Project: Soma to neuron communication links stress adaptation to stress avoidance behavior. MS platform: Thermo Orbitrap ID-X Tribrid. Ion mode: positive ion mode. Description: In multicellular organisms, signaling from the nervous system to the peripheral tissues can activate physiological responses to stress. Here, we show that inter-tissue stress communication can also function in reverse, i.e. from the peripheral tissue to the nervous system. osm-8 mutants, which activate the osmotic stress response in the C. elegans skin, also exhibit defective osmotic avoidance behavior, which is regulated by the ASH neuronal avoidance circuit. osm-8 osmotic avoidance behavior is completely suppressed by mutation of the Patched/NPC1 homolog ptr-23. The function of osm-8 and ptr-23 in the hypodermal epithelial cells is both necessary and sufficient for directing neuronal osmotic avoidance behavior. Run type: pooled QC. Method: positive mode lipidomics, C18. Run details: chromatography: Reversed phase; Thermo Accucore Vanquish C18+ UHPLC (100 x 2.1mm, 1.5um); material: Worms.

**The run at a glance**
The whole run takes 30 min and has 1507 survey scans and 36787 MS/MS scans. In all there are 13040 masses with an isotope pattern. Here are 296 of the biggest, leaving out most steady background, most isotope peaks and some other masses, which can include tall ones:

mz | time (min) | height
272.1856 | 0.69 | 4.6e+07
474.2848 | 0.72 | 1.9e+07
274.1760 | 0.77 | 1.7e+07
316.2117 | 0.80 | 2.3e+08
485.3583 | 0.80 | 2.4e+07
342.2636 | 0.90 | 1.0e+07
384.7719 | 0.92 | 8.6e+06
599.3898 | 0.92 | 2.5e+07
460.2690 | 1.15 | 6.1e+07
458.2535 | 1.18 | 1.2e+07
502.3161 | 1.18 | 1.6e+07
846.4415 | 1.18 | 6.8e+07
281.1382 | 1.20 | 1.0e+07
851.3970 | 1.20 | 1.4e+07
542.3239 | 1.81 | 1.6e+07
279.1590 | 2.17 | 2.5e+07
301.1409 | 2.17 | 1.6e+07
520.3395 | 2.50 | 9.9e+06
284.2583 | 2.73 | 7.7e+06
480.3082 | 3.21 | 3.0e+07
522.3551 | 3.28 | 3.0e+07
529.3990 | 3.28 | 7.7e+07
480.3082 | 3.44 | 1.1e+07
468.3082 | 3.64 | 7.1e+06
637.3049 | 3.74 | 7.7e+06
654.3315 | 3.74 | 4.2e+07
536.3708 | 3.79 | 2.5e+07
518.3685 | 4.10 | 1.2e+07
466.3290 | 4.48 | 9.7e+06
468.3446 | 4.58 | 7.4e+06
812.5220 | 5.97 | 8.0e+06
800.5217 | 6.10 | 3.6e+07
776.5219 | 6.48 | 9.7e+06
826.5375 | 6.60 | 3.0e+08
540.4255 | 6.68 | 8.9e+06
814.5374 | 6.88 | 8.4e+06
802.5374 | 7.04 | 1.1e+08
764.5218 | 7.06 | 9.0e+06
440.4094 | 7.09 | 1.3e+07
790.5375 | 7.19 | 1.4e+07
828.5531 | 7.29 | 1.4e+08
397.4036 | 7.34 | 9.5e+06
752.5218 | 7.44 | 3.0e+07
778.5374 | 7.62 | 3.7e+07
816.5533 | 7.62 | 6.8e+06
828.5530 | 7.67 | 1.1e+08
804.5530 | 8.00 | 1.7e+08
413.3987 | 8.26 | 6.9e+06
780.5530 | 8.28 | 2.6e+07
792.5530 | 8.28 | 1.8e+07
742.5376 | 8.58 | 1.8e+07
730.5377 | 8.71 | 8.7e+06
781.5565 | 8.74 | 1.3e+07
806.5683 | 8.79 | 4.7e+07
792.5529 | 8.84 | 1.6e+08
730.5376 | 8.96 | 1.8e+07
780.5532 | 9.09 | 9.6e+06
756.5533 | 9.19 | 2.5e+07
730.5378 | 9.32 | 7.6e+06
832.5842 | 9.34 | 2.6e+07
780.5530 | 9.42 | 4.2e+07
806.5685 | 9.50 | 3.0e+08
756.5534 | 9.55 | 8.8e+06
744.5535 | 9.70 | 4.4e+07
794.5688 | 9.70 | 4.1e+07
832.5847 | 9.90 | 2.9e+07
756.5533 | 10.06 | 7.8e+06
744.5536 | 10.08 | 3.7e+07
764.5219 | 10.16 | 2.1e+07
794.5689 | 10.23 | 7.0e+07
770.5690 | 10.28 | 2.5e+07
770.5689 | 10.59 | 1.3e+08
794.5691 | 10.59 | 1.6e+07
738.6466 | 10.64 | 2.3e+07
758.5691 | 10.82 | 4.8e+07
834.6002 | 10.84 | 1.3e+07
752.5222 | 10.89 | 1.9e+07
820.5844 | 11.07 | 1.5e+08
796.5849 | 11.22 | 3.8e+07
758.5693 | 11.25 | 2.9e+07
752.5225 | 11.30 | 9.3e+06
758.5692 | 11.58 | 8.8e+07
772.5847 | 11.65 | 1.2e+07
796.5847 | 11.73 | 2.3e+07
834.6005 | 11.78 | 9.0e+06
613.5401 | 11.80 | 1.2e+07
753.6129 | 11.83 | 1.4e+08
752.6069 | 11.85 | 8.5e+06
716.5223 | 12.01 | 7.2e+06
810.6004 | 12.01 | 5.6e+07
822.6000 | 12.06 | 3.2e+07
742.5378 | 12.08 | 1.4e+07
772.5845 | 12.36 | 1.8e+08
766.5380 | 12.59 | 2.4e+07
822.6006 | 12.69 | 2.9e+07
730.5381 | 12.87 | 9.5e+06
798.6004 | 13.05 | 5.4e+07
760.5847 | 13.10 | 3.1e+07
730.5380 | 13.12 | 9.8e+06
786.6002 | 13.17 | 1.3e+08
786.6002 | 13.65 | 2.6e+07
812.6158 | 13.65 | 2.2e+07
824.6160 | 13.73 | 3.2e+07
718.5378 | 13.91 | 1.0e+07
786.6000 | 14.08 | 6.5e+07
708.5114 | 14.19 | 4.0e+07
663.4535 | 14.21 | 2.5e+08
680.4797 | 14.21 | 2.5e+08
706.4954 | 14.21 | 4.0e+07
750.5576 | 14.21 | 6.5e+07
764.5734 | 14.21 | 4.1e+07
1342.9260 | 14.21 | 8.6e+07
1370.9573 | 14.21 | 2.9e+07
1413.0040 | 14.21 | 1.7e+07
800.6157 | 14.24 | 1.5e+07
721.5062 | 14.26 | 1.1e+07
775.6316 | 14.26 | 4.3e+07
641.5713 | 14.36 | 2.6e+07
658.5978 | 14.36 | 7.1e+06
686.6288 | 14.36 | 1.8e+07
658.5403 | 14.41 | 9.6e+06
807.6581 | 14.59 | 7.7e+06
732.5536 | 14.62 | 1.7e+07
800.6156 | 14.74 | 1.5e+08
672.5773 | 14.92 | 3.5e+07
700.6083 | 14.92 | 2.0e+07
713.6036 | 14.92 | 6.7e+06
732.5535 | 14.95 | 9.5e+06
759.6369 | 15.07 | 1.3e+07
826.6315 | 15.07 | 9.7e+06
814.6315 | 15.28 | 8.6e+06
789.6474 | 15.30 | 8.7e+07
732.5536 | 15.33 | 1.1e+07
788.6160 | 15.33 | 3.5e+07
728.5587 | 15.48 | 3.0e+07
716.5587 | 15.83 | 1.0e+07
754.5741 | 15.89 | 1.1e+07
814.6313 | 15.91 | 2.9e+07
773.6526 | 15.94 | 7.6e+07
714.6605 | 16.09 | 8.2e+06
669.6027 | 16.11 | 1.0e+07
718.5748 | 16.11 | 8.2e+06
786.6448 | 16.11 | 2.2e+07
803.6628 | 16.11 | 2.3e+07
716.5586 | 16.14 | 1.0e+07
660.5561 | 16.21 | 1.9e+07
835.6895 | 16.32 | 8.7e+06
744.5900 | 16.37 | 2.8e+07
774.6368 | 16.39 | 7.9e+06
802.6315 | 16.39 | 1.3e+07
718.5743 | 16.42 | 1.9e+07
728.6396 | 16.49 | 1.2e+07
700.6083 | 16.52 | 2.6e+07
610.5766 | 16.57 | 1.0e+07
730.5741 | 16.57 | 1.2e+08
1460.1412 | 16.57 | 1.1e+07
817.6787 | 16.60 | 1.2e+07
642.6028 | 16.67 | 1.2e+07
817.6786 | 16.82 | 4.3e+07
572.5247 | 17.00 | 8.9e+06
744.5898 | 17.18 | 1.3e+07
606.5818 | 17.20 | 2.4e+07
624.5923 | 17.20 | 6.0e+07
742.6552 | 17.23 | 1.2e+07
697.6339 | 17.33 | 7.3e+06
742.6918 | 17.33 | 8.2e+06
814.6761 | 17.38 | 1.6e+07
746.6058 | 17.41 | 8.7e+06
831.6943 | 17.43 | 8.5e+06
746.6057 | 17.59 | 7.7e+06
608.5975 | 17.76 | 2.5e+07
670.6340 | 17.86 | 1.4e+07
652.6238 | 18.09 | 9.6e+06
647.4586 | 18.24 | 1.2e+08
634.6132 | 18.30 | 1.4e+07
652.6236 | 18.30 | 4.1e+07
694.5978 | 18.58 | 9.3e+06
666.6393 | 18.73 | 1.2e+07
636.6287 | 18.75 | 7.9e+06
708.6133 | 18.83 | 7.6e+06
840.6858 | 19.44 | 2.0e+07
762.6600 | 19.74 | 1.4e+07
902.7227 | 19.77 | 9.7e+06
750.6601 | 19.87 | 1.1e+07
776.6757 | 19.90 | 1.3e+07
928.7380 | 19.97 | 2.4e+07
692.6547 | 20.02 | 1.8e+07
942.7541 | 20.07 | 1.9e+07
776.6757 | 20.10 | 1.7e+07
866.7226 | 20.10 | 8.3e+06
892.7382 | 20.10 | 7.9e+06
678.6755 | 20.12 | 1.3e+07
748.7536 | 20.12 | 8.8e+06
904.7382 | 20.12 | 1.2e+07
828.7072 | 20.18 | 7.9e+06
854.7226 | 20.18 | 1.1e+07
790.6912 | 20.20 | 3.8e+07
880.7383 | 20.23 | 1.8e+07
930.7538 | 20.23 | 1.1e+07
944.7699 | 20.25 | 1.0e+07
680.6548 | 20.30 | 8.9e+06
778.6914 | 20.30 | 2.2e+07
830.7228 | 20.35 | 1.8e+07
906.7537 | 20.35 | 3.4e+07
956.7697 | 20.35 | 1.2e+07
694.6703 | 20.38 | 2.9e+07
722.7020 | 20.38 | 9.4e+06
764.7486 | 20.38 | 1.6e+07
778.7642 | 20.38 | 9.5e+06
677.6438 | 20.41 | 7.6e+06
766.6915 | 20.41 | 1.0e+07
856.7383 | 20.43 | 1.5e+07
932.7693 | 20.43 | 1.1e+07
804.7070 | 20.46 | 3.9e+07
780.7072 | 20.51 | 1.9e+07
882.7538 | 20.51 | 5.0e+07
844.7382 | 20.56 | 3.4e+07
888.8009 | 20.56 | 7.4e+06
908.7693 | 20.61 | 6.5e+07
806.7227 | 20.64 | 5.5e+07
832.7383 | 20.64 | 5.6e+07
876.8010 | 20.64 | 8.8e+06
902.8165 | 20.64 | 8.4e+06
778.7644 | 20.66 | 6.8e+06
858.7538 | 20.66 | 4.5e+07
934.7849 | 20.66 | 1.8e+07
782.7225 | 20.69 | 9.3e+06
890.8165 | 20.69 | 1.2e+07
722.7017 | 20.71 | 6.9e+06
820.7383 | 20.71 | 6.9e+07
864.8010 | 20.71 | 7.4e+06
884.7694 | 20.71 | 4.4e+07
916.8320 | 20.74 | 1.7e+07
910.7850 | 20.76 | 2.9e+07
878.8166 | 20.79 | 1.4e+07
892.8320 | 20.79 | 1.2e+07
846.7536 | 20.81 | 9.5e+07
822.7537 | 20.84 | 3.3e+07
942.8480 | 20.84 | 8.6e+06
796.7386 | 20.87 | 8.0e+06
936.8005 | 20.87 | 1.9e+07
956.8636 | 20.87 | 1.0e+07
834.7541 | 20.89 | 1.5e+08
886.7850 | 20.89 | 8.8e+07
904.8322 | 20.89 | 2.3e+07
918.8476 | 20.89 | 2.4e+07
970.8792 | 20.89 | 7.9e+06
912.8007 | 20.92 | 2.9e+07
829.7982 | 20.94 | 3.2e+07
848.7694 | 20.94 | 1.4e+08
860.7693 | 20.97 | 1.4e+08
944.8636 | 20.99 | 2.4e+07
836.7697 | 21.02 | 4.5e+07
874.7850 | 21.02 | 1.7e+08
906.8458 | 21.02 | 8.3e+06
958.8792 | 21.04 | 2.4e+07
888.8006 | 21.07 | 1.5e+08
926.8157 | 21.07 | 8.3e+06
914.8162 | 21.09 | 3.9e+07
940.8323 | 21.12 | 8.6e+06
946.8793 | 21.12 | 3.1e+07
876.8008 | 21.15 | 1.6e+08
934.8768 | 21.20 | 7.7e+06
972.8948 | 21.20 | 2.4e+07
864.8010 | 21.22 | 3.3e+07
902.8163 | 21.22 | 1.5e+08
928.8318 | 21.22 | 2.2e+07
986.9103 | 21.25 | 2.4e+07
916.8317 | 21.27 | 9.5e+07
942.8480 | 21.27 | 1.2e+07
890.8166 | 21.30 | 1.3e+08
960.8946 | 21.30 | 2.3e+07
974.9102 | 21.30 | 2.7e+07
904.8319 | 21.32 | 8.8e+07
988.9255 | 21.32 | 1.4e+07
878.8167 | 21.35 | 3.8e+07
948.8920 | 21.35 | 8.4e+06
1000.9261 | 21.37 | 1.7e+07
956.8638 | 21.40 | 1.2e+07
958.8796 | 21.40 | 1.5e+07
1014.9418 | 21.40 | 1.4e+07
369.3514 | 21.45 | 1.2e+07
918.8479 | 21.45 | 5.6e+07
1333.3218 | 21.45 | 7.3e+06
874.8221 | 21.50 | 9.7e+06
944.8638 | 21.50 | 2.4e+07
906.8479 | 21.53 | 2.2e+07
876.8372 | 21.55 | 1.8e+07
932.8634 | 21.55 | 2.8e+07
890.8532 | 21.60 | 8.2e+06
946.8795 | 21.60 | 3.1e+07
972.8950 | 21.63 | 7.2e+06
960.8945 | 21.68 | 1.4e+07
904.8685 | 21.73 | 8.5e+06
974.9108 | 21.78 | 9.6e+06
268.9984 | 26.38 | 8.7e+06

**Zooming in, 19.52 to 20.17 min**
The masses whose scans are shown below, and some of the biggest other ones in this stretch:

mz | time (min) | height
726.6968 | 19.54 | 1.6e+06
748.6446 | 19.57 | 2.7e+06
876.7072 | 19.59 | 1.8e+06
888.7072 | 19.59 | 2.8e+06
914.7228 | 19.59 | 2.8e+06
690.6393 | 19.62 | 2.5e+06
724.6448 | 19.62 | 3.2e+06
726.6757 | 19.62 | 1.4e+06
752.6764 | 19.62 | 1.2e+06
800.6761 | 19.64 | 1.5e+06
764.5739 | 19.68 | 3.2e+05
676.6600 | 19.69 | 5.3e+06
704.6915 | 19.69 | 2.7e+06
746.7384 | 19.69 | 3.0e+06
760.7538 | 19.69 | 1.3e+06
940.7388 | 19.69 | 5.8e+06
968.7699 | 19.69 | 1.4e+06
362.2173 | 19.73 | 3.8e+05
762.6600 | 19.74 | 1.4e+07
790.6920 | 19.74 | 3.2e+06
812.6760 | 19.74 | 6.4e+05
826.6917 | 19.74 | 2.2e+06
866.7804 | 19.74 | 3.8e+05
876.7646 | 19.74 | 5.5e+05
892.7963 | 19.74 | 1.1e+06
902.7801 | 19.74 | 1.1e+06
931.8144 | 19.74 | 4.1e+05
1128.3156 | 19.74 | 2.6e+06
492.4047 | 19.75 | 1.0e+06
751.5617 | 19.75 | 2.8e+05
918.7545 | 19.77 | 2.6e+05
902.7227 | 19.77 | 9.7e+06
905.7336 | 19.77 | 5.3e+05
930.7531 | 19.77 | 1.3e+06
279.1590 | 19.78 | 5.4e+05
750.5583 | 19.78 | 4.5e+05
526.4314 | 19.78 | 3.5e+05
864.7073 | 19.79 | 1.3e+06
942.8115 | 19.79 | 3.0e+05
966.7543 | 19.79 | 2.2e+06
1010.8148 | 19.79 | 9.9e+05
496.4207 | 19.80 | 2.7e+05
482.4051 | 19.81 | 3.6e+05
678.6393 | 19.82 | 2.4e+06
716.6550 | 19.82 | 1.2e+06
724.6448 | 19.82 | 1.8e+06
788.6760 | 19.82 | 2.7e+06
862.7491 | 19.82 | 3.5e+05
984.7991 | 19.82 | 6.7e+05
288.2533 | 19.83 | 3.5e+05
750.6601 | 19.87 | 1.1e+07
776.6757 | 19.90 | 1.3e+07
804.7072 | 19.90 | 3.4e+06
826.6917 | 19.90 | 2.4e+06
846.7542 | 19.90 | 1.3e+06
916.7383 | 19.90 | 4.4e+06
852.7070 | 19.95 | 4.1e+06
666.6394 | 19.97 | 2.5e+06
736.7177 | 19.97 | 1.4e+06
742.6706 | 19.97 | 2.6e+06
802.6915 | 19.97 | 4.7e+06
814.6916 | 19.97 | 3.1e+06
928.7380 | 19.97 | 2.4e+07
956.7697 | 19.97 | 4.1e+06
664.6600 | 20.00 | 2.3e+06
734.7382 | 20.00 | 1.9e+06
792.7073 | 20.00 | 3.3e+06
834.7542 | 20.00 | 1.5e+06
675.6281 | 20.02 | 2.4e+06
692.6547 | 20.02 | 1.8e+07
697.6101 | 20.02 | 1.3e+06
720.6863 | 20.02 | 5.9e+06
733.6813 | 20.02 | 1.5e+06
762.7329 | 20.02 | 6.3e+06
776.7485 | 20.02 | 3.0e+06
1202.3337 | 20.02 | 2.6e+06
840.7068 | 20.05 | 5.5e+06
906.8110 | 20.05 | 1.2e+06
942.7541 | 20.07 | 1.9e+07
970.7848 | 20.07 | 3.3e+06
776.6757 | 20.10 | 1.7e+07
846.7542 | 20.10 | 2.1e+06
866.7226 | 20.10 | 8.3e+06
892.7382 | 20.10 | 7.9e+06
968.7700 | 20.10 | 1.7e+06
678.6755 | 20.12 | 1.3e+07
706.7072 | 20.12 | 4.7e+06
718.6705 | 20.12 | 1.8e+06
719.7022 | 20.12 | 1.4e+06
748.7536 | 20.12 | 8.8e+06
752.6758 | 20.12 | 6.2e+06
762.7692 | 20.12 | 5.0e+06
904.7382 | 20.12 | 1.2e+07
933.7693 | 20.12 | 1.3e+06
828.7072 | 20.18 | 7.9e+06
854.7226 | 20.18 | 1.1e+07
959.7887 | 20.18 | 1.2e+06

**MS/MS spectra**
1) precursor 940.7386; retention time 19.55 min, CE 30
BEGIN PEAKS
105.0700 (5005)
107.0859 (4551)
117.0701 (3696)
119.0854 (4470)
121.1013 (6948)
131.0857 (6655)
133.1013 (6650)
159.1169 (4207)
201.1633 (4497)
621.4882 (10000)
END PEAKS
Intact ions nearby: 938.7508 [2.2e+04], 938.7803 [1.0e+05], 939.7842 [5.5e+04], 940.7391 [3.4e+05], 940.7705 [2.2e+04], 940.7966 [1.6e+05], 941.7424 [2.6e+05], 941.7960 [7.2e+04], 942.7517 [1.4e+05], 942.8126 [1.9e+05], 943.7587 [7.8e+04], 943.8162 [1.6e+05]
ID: The ion is C61H98NO6+.
Peak assignments:
  105.0700 = C8H9+
  107.0859 = C8H11+
  117.0701 = C9H9+
  119.0854 = C9H11+
  121.1013 = C9H13+
  131.0857 = C10H11+
  133.1013 = C10H13+
  159.1169 = C12H15+
  201.1633 = C15H21+
  621.4882 = C41H65O4+

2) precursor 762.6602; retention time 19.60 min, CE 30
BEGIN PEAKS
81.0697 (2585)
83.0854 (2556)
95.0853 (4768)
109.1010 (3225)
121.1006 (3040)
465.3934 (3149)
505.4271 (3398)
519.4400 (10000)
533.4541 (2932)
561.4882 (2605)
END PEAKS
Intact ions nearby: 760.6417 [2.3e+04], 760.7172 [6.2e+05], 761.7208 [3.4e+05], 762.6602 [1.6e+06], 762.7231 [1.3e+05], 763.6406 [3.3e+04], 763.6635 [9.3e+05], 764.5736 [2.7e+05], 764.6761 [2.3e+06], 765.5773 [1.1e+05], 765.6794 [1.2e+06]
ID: The ion is C47H88NO6+.
Peak assignments:
  81.0697 = C6H9+
  83.0854 = C6H11+
  95.0853 = C7H11+
  109.1010 = C8H13+
  121.1006 = C9H13+
  465.3934 = C29H53O4+
  519.4400 = C33H59O4+
  533.4541 = C34H61O4+
  561.4882 = C36H65O4+

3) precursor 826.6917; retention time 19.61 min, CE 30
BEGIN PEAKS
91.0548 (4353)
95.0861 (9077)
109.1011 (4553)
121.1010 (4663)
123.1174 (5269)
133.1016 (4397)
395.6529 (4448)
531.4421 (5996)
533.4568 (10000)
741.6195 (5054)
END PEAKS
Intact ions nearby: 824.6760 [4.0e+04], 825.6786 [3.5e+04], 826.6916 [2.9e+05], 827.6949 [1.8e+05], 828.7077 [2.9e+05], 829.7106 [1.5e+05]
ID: C52H92NO6+; most likely C52H88O6 as [M+NH4]+. No structure assigned.
Peak assignments:
  91.0548 = C7H7+
  95.0861 = C7H11+
  109.1011 = C8H13+
  121.1010 = C9H13+
  123.1174 = C9H15+
  133.1016 = C10H13+
  533.4568 = C34H61O4+

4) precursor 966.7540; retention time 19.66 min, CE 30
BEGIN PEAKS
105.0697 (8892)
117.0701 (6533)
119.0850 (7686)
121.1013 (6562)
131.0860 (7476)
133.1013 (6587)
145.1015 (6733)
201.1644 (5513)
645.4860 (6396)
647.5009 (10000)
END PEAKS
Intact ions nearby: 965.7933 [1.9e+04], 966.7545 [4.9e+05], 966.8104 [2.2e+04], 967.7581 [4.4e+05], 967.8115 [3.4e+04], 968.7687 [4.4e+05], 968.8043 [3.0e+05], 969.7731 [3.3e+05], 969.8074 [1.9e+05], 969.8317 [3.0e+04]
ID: triacylglycerol; TG 60:13; C63H96O6; [M+NH4]+.
Peak assignments:
  105.0697 = C8H9+
  117.0701 = C9H9+
  119.0850 = C9H11+
  121.1013 = C9H13+
  131.0860 = C10H11+
  133.1013 = C10H13+
  145.1015 = C11H13+
  645.4860 = C43H65O4+
  647.5009 = C43H67O4+

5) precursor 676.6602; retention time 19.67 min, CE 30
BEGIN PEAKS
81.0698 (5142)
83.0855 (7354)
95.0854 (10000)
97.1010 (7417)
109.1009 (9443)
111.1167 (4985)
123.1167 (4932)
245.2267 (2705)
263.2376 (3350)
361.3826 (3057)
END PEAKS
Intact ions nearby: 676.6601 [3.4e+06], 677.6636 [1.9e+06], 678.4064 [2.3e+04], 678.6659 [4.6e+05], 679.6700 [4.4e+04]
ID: C44H86NO3+; most likely C44H82O3 as [M+NH4]+. No structure assigned.
Peak assignments:
  81.0698 = C6H9+
  83.0855 = C6H11+
  95.0854 = C7H11+
  97.1010 = C7H13+
  109.1009 = C8H13+
  111.1167 = C8H15+
  123.1167 = C9H15+
  245.2267 = C18H29+
  361.3826 = C26H49+

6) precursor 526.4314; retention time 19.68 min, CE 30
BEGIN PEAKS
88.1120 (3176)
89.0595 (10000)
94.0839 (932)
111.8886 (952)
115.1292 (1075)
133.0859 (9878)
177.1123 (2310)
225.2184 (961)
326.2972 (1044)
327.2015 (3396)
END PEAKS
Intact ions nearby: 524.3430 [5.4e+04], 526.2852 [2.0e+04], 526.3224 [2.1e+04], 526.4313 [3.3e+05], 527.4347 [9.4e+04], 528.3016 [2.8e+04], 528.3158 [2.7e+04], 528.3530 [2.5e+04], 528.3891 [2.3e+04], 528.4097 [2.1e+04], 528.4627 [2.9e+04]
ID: The ion is C27H60NO8+. Likely class: Organooxygen compounds.
Peak assignments:
  327.2015 = C14H31O8+ (loss of C13H29N)

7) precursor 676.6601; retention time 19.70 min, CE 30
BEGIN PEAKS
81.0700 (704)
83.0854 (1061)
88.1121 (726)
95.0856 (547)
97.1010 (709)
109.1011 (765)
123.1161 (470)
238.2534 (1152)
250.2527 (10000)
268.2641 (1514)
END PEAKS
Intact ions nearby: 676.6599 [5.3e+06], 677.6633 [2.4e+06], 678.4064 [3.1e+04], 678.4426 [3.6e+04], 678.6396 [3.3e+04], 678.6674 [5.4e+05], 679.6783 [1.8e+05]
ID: The ion is C44H86NO3+.
Peak assignments:
  81.0700 = C6H9+
  83.0854 = C6H11+
  88.1121 = C5H14N+
  95.0856 = C7H11+
  97.1010 = C7H13+
  109.1011 = C8H13+
  123.1161 = C9H15+
  238.2534 = C16H32N+
  250.2527 = C17H32N+

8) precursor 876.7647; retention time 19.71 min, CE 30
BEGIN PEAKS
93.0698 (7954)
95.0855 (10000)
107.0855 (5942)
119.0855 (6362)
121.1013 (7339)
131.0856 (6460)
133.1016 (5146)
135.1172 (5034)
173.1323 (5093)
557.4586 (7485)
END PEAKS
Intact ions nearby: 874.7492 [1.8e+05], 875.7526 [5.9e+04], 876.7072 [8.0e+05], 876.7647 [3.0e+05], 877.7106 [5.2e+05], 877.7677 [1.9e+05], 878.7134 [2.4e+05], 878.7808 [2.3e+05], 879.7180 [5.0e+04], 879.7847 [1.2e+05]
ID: Ion formula probably C54H102NO7+. The spectrum may be mixed.
Peak assignments:
  93.0698 = C7H9+
  95.0855 = C7H11+
  107.0855 = C8H11+
  119.0855 = C9H11+
  121.1013 = C9H13+
  131.0856 = C10H11+
  133.1016 = C10H13+
  135.1172 = C10H15+
  173.1323 = C13H17+

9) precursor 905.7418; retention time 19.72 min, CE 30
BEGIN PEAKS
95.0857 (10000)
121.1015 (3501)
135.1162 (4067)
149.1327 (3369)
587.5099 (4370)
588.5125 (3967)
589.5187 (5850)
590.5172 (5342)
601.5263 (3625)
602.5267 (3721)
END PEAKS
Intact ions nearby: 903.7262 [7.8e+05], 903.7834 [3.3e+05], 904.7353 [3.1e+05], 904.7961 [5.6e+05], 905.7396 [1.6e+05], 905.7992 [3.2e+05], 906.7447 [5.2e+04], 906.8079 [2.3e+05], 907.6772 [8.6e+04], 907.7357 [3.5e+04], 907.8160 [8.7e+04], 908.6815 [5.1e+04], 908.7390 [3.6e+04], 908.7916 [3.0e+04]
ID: Ion formula probably C58H98NO6+. The selected precursor is its M+1 isotope peak. The spectrum may be mixed.

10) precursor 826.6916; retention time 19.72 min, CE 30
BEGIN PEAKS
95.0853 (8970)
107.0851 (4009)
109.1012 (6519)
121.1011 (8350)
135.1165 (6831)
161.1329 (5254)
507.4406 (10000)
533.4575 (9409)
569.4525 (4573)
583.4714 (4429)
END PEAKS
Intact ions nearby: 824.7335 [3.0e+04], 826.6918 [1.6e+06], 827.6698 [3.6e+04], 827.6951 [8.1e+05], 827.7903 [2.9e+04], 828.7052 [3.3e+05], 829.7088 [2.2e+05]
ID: The ion is C52H92NO6+.
Peak assignments:
  95.0853 = C7H11+
  107.0851 = C8H11+
  109.1012 = C8H13+
  121.1011 = C9H13+
  135.1165 = C10H15+
  161.1329 = C12H17+
  507.4406 = C32H59O4+
  533.4575 = C37H59NO+•
  583.4714 = C38H63O4+

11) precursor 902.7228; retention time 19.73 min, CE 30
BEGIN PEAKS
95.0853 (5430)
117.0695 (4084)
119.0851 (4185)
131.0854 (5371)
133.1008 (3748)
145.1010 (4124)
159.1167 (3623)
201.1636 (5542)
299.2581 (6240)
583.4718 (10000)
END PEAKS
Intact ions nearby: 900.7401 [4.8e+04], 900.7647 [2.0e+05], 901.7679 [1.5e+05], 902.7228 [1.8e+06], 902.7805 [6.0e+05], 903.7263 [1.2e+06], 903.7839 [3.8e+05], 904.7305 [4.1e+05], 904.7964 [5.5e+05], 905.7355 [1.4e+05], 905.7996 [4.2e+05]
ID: C58H96NO6+; most likely C58H92O6 as [M+NH4]+. No structure assigned. Likely class: Glycerolipids.
Peak assignments:
  95.0853 = C7H11+
  117.0695 = C9H9+
  119.0851 = C9H11+
  131.0854 = C10H11+
  133.1008 = C10H13+
  145.1010 = C11H13+
  159.1167 = C12H15+
  201.1636 = C15H21+
  299.2581 = C18H35O3+
  583.4718 = C38H63O4+

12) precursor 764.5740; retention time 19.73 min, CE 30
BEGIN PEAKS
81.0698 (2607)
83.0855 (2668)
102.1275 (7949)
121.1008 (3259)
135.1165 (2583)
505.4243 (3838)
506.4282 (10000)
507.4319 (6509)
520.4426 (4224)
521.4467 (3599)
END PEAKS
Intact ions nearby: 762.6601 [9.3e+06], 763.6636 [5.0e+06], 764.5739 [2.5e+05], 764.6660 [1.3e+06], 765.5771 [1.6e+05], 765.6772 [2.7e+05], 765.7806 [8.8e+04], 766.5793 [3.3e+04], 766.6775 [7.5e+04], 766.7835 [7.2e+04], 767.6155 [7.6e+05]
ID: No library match. No confident formula. By mass alone: 135.1165 C10H15+, 121.1008 C9H13+, 102.1275 C6H16N+, 83.0855 C6H11+, 81.0698 C6H9+. The spectrum may be mixed.

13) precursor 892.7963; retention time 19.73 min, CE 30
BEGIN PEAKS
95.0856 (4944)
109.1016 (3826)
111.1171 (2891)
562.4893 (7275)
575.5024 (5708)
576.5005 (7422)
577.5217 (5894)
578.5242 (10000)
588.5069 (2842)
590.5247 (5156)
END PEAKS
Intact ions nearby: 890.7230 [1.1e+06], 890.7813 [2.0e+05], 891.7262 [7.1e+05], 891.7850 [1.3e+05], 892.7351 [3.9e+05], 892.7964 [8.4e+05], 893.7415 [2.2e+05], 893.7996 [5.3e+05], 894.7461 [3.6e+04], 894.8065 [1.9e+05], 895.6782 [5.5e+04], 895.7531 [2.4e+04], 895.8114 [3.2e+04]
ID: The ion is C55H106NO7+. This scan alone may not settle the call.

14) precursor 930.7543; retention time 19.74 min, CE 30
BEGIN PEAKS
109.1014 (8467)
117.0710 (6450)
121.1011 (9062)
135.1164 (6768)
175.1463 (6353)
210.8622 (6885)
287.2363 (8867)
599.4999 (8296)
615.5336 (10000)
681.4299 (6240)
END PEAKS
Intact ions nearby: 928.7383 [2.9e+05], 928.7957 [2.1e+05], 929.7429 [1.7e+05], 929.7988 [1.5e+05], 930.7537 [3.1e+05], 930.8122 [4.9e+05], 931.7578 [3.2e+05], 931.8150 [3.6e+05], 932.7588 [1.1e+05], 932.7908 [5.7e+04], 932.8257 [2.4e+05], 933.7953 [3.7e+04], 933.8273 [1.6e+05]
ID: Ion formula probably C60H100NO6+. The spectrum may be mixed.
Peak assignments:
  109.1014 = C8H13+
  121.1011 = C9H13+
  135.1164 = C10H15+
  287.2363 = C20H31O+
  615.5336 = C40H71O4+

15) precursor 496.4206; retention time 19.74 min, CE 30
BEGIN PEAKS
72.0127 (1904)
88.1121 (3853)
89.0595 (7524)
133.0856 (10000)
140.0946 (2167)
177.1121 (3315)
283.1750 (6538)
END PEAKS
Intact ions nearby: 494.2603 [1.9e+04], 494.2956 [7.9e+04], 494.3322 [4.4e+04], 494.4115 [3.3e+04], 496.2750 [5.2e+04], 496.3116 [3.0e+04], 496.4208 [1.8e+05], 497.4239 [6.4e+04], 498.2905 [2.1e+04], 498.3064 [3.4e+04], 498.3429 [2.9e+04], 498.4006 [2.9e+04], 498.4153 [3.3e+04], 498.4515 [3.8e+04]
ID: The ion is C26H58NO7+.
Peak assignments:
  283.1750 = C12H27O7+

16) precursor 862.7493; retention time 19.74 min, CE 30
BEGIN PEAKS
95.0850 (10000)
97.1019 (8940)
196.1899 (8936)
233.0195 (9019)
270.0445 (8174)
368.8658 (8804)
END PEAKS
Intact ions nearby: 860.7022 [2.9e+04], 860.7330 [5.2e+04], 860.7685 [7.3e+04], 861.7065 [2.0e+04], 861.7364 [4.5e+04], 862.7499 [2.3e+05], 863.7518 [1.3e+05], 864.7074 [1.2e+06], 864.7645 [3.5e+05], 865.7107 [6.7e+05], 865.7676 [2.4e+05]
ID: Ion formula probably C53H100NO7+. This scan alone may not settle the call.

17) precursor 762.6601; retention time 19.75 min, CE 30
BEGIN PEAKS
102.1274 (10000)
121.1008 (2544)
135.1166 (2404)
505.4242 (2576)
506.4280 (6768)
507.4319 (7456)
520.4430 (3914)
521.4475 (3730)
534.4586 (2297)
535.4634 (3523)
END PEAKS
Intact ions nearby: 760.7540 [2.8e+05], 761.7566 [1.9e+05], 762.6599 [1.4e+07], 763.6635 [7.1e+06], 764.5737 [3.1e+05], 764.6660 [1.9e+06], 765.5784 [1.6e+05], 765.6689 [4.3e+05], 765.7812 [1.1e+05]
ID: The ion is C47H88NO6+.

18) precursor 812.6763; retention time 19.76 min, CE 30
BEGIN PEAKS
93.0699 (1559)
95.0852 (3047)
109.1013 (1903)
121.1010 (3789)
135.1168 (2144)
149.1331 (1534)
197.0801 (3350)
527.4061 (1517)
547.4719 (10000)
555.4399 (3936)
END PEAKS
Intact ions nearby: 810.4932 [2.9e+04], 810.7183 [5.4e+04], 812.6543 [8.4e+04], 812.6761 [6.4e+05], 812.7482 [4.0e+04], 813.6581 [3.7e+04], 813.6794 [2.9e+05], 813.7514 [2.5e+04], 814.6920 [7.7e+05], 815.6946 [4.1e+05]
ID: Ion formula probably C51H90NO6+.
Peak assignments:
  93.0699 = C7H9+
  95.0852 = C7H11+
  109.1013 = C8H13+
  121.1010 = C9H13+
  135.1168 = C10H15+
  149.1331 = C11H17+
  197.0801 = C10H13O4+
  547.4719 = C35H63O4+
  555.4399 = C36H59O4+

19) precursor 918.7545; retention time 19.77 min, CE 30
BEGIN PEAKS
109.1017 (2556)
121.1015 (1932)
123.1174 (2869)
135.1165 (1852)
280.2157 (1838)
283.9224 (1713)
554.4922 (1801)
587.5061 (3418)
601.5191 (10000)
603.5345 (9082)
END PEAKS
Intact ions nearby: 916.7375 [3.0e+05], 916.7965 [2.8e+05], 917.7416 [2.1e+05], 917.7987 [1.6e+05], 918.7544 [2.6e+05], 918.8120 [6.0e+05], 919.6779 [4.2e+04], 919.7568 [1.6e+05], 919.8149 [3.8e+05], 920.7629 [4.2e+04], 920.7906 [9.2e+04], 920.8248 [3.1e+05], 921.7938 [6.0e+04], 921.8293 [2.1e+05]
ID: Ion formula probably C59H100NO6+. The spectrum may be mixed.
Peak assignments:
  109.1017 = C8H13+
  121.1015 = C9H13+
  123.1174 = C9H15+
  135.1165 = C10H15+
  554.4922 = C37H64NO2+
  587.5061 = C41H65NO+•
  601.5191 = C39H69O4+
  603.5345 = C39H71O4+

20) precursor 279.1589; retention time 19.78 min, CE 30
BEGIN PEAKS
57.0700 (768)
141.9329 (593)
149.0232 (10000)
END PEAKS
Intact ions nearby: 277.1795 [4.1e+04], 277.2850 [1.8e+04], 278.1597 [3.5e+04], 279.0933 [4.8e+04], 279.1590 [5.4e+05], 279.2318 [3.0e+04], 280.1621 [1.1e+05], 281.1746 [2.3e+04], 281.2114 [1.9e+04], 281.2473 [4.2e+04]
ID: C16H23O4+; most likely C16H22O4 as [M+H]+. No structure assigned.
Ranked candidates for C16H22O4 [M+H]+:
  Dibutyl phthalate, CCCCOC(=O)c1ccccc1C(=O)OCCCC, p=32%
  Diisobutyl phthalate, CC(C)COC(=O)c1ccccc1C(=O)OCC(C)C, p=10%
  Octyl hydrogen phthalate, CCCCCCCCOC(=O)c1ccccc1C(=O)O, p=8%
  something else, p=50%
Peak assignments:
  57.0700 = C4H9+
  149.0232 = C8H5O3+ (loss of C8H18O)

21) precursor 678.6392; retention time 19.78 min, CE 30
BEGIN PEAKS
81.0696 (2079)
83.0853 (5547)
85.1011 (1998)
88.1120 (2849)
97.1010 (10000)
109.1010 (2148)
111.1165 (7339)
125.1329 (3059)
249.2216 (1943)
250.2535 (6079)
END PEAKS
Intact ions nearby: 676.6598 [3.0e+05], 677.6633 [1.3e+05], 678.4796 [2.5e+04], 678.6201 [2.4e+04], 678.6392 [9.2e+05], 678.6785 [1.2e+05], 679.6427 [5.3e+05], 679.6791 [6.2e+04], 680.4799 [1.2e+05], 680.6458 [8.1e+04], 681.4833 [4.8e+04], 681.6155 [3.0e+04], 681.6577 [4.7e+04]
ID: Ion formula probably C43H84NO4+.
Peak assignments:
  81.0696 = C6H9+
  83.0853 = C6H11+
  85.1011 = C6H13+
  88.1120 = C5H14N+
  97.1010 = C7H13+
  109.1010 = C8H13+
  111.1165 = C8H15+
  125.1329 = C9H17+
  249.2216 = C17H29O+

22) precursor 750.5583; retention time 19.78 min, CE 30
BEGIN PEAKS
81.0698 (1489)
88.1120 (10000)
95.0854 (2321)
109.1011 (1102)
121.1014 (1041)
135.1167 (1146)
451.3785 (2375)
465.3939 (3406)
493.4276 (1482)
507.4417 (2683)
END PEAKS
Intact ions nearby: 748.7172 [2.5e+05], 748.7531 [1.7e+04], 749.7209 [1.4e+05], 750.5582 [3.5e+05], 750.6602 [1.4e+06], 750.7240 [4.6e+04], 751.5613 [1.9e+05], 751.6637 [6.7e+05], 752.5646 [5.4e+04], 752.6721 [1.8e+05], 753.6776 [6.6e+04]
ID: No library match. Tentative formulas, best first: C47H77NO4P+ 0.17. By mass alone: 135.1167 C10H15+, 121.1014 C9H13+, 109.1011 C8H13+, 95.0854 C7H11+, 88.1120 C5H14N+, 81.0698 C6H9+. The spectrum may be mixed.

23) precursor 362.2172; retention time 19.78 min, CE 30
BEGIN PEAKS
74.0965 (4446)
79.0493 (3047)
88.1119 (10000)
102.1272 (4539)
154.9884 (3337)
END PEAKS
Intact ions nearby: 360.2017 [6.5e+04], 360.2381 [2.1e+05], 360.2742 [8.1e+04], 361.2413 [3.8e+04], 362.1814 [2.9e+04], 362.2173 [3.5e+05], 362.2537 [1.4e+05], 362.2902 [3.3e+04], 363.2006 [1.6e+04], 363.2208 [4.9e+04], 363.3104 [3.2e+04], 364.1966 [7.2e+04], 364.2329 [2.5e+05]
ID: Ion formula probably C17H32NO7+. This scan alone may not settle the call.
Peak assignments:
  74.0965 = C4H12N+
  88.1119 = C5H14N+
  102.1272 = C6H16N+

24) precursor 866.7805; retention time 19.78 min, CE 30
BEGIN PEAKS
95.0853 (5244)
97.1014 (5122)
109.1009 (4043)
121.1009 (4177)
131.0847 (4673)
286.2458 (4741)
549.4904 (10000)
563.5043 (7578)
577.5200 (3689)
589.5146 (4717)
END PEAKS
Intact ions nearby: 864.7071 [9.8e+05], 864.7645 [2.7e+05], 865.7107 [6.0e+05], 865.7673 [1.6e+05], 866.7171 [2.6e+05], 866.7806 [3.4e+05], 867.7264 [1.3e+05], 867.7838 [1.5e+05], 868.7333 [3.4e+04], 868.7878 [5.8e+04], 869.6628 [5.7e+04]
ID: Ion formula probably C53H104NO7+. The call may need more than this one scan.
Peak assignments:
  95.0853 = C7H11+
  97.1014 = C7H13+
  109.1009 = C8H13+
  121.1009 = C9H13+
  131.0847 = C10H11+

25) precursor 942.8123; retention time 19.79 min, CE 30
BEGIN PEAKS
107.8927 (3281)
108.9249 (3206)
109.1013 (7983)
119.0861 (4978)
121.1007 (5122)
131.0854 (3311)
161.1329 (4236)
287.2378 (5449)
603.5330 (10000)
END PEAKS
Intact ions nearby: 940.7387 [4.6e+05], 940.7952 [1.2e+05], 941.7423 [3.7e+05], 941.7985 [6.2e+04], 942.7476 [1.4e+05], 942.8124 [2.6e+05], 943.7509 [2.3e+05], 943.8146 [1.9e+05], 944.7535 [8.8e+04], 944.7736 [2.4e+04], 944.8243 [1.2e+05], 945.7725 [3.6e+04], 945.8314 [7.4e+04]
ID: Ion formula probably C59H108NO7+.
Peak assignments:
  109.1013 = C8H13+
  119.0861 = C9H11+
  121.1007 = C9H13+
  131.0854 = C10H11+
  161.1329 = C12H17+
  603.5330 = C39H71O4+

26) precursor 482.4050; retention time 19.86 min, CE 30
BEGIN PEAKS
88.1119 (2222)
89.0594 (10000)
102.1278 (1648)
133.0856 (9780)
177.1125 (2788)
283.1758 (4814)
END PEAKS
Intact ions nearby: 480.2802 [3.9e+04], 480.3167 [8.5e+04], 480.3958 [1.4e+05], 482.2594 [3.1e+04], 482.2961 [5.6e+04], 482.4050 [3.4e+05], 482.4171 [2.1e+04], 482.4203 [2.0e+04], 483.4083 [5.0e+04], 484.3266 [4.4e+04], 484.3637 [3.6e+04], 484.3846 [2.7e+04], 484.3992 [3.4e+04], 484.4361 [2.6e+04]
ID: The ion is C25H56NO7+. Likely class: Organooxygen compounds.

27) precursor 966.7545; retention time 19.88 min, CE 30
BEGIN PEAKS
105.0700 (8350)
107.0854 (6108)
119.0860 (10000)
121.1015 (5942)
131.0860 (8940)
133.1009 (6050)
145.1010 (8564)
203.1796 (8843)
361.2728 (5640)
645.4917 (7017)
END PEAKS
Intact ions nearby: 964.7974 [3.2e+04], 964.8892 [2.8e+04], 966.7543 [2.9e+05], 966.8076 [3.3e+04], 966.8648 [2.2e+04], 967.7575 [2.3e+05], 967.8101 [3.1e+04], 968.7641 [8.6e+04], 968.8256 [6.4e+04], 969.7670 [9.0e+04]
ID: C63H100NO6+; most likely C63H96O6 as [M+NH4]+. No structure assigned. Likely class: Glycerolipids.
Peak assignments:
  105.0700 = C8H9+
  107.0854 = C8H11+
  119.0860 = C9H11+
  121.1015 = C9H13+
  131.0860 = C10H11+
  133.1009 = C10H13+
  145.1010 = C11H13+
  203.1796 = C15H23+
  361.2728 = C23H37O3+

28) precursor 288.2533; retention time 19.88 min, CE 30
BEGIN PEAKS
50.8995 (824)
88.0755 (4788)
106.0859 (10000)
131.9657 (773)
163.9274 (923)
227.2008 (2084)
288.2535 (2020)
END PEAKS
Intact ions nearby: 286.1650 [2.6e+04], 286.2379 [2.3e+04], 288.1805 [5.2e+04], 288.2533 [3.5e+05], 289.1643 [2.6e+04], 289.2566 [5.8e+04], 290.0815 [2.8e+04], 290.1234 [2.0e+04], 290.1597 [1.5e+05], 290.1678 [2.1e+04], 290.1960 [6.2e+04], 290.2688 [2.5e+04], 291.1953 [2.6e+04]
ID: [M+H]+ of C16H33NO3: Lauryl diethanolamide, CCCCCCCCCCCC(=O)N(CCO)CCO, or an isomer much like it.
Ranked candidates for C16H33NO3 [M+H]+:
  Lauryl diethanolamide, CCCCCCCCCCCC(=O)N(CCO)CCO, p=16%
  something else, p=84%
Peak assignments:
  88.0755 = C4H10NO+
  106.0859 = C4H12NO2+ (loss of C12H22O)
  227.2008 = C14H27O2+ (loss of C2H7NO)
  288.2535 = C16H34NO3+ (precursor)

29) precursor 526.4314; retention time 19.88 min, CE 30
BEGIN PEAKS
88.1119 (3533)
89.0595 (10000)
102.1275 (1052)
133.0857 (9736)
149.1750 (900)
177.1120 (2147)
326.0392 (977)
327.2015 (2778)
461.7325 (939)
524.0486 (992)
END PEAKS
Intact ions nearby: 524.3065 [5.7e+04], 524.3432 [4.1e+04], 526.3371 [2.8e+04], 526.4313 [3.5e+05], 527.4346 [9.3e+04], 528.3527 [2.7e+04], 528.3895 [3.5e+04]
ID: The ion is C27H60NO8+.
Peak assignments:
  327.2015 = C14H31O8+ (loss of C13H29N)

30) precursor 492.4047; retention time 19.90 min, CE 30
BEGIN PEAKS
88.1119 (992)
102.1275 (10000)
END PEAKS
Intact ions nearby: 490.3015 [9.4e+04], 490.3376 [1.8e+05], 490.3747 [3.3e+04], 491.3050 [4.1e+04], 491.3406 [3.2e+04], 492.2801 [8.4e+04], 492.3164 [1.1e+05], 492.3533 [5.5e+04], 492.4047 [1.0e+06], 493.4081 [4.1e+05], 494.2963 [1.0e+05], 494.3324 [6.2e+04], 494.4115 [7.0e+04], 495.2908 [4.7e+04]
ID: Ion formula probably C30H54NO4+.
Peak assignments:
  88.1119 = C5H14N+
  102.1275 = C6H16N+

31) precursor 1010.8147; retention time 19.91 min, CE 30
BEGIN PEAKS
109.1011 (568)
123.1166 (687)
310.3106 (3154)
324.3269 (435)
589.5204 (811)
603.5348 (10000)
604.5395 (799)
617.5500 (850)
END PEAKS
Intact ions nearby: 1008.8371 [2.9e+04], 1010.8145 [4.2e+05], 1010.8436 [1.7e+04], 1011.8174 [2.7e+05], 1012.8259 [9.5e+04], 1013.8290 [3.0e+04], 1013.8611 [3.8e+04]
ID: C59H113NO9P+; most likely C59H112NO9P as [M+H]+. No structure assigned. Likely class: Glycerophospholipids.
Ranked candidates for C59H112NO9P [M+H]+:
  CCCCCCCCC=CCCCCCCCC(=O)OCC(COP(=O)(O)OCCNC(=O)CCCCCCCCCCCCCCCCC)OC(=O)CCCCCCCC=CCCCCCCCC, p=44%
  something else, p=56%
Peak assignments:
  109.1011 = C8H13+
  123.1166 = C9H15+
  310.3106 = C20H40NO+
  603.5348 = C39H71O4+
  617.5500 = C40H73O4+

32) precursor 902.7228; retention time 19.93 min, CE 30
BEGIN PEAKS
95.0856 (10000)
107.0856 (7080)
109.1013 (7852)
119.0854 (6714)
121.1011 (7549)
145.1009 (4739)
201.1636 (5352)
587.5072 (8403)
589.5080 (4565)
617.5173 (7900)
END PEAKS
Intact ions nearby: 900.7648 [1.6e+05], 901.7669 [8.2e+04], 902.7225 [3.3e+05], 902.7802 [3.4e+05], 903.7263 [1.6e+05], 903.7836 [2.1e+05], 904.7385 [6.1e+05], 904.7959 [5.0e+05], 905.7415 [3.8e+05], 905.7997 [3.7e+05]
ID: The ion is C58H96NO6+.
Peak assignments:
  95.0856 = C7H11+
  107.0856 = C8H11+
  109.1013 = C8H13+
  119.0854 = C9H11+
  121.1011 = C9H13+
  145.1009 = C11H13+
  201.1636 = C15H21+
  617.5173 = C42H67NO2+•

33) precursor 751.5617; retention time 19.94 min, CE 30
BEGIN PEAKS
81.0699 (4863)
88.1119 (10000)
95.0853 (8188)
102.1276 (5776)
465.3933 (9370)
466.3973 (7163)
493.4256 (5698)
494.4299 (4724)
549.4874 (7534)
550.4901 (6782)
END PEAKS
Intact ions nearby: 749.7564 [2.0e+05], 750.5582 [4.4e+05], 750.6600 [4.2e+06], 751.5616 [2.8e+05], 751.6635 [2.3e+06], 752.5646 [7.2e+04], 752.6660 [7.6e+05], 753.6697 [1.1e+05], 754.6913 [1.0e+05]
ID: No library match. No confident formula. By mass alone: 102.1276 C6H16N+, 95.0853 C7H11+, 88.1119 C5H14N+, 81.0699 C6H9+. The spectrum may be mixed.

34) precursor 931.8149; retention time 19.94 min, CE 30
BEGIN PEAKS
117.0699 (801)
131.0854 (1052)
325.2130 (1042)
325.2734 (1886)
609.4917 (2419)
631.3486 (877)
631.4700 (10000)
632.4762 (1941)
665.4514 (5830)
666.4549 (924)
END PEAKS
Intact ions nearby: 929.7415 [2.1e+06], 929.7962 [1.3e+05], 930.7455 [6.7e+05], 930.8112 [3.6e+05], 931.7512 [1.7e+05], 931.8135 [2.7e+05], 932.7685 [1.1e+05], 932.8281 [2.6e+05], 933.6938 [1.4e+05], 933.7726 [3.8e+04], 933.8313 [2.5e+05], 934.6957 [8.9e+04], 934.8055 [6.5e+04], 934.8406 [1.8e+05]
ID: Ion formula probably C58H108NO7+. The selected precursor is its M+1 isotope peak.

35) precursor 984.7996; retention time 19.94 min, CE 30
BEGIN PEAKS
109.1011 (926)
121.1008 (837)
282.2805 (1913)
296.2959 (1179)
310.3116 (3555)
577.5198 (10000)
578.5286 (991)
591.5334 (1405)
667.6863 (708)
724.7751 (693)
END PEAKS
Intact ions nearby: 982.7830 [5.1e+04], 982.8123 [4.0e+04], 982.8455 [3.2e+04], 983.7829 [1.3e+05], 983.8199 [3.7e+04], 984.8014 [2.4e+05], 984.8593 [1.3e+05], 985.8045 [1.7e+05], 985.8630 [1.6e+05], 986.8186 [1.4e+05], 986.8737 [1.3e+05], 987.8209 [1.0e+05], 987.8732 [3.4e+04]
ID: [M+H]+ of C57H110NO9P; a weak lead is CCCCCCCCC=CCCCCCCCCCCCCCC(=O)OC(COC(=O)CCCCCCCCC)COP(=O)(O)OCCNC(=O)CCCCCCCCCCCCCCCCC or something close to it. Likely class: Glycerophospholipids.
Peak assignments:
  109.1011 = C8H13+
  121.1008 = C9H13+
  591.5334 = C38H71O4+

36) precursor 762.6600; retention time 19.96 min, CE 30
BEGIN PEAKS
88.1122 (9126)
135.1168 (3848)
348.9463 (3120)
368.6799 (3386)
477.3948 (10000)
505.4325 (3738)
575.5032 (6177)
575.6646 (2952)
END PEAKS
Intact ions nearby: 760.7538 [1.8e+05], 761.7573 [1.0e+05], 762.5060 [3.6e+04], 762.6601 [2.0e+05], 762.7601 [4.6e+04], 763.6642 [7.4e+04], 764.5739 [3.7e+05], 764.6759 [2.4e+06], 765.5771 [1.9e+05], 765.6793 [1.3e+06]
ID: The ion is C47H88NO6+. Likely class: Glycerolipids.
Peak assignments:
  135.1168 = C10H15+
  575.5032 = C37H67O4+ (loss of C10H21NO2)

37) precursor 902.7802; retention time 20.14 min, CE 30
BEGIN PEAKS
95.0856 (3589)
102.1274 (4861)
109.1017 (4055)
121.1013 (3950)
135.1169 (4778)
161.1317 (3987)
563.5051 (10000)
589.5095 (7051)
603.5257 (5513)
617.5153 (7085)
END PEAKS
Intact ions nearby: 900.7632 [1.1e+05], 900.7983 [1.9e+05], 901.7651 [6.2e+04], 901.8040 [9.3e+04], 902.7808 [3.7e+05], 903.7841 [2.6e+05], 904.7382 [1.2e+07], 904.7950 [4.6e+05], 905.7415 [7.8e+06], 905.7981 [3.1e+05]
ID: The ion is C56H104NO7+. This scan alone may not settle the call.

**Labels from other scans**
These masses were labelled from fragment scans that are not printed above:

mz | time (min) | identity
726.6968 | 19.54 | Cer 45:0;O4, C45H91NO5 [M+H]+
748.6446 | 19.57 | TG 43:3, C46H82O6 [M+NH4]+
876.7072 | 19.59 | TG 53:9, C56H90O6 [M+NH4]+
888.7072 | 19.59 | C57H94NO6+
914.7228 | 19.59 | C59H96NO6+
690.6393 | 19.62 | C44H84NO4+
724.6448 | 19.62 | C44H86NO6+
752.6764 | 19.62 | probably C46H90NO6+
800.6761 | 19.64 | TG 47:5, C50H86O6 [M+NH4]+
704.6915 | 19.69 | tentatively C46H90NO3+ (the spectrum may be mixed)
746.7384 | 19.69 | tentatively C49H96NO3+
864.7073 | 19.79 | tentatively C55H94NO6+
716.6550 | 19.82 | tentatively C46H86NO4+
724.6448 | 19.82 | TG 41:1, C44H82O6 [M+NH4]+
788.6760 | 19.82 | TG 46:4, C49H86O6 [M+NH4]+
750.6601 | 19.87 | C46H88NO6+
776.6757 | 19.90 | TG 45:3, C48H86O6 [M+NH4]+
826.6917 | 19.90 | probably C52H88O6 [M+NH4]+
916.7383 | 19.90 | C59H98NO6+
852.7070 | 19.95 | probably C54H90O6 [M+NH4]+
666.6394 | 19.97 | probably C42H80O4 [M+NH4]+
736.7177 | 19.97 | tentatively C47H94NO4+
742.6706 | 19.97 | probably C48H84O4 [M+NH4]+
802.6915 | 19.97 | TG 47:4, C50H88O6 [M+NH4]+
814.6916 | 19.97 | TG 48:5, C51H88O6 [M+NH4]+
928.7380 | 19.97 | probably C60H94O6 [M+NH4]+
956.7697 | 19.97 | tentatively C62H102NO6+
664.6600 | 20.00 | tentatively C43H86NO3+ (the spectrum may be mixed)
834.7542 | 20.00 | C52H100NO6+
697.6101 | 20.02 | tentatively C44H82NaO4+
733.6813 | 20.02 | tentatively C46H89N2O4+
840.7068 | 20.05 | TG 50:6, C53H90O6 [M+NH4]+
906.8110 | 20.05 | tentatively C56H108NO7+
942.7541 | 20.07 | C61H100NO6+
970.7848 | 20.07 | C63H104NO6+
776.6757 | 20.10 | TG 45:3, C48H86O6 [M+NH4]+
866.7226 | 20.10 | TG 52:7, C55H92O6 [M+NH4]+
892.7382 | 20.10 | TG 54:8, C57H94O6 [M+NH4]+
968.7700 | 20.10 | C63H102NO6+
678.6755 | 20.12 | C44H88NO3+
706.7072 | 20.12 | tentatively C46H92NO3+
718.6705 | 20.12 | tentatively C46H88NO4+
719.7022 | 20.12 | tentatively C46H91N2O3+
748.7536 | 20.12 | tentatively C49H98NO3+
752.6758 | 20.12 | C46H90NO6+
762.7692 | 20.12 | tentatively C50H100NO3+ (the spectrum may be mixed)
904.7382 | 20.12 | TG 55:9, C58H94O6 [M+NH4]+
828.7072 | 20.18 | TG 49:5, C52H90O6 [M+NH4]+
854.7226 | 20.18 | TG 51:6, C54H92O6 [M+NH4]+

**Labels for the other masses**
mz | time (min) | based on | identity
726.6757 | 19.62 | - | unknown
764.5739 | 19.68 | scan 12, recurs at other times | unknown (perhaps background, or a peak's tail)
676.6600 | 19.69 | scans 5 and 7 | probably C44H82O3 [M+NH4]+
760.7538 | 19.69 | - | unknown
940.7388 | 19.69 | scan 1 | C61H98NO6+
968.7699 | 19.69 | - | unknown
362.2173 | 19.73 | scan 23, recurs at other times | tentatively C17H32NO7+ (perhaps background, or a peak's tail)
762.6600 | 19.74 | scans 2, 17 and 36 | C47H88NO6+
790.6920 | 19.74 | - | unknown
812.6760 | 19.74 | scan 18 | tentatively C51H90NO6+
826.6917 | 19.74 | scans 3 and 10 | probably C52H88O6 [M+NH4]+
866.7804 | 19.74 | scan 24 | tentatively C53H104NO7+
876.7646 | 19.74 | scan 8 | tentatively C54H102NO7+ (the spectrum may be mixed)
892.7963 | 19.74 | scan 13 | probably C55H106NO7+
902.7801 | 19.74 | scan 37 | probably C56H104NO7+
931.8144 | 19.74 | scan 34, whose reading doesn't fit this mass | unknown
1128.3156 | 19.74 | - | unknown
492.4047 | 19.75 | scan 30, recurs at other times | tentatively C30H54NO4+ (perhaps background, or a peak's tail)
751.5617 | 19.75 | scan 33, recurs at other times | unknown (perhaps background, or a peak's tail)
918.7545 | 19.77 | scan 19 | tentatively C59H100NO6+ (the spectrum may be mixed)
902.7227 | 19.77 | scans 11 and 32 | probably C58H92O6 [M+NH4]+
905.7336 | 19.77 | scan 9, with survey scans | probably an isotope peak of 902.7227
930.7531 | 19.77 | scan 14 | tentatively C60H100NO6+ (the spectrum may be mixed)
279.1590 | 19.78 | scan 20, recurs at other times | probably C16H22O4 [M+H]+ (perhaps background, or a peak's tail)
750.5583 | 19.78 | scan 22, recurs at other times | unknown (perhaps background, or a peak's tail)
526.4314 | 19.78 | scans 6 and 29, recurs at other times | C27H60NO8+ (perhaps background, or a peak's tail)
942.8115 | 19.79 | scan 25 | tentatively C59H108NO7+
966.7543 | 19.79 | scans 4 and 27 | TG 60:13, C63H96O6 [M+NH4]+
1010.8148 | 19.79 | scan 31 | probably C59H112NO9P [M+H]+
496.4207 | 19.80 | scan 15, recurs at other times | C26H58NO7+ (perhaps background, or a peak's tail)
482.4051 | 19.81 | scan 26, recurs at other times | C25H56NO7+ (perhaps background, or a peak's tail)
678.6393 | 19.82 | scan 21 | tentatively C43H84NO4+
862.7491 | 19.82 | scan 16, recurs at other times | tentatively C53H100NO7+ (perhaps background, or a peak's tail)
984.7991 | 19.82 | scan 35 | tentatively CCCCCCCCC=CCCCCCCCCCCCCCC(=O)OC(COC(=O)CCCCCCCCC)COP(=O)(O)OCCNC(=O)CCCCCCCCCCCCCCCCC or an isomer, C57H110NO9P [M+H]+
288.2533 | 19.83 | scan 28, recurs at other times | Lauryl diethanolamide or an isomer, C16H33NO3 [M+H]+, usually a lab contaminant (perhaps background, or a peak's tail)
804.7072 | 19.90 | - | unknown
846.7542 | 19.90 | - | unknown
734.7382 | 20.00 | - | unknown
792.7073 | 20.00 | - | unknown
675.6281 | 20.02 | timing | probably [M+H]+ of the molecule that gives 697.6101 (tentatively C44H82O4)
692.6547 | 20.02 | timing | probably [M+NH4]+ of the molecule that gives 697.6101 (tentatively C44H82O4)
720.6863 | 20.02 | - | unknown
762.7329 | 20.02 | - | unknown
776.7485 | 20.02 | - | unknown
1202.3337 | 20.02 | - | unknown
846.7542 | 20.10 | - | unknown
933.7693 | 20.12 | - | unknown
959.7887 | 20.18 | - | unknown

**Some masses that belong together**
- At 20.02 min, 3 masses probably come from one molecule, C44H82O4: 697.6101 [M+Na]+, 675.6281 [M+H]+ and 692.6547 [M+NH4]+.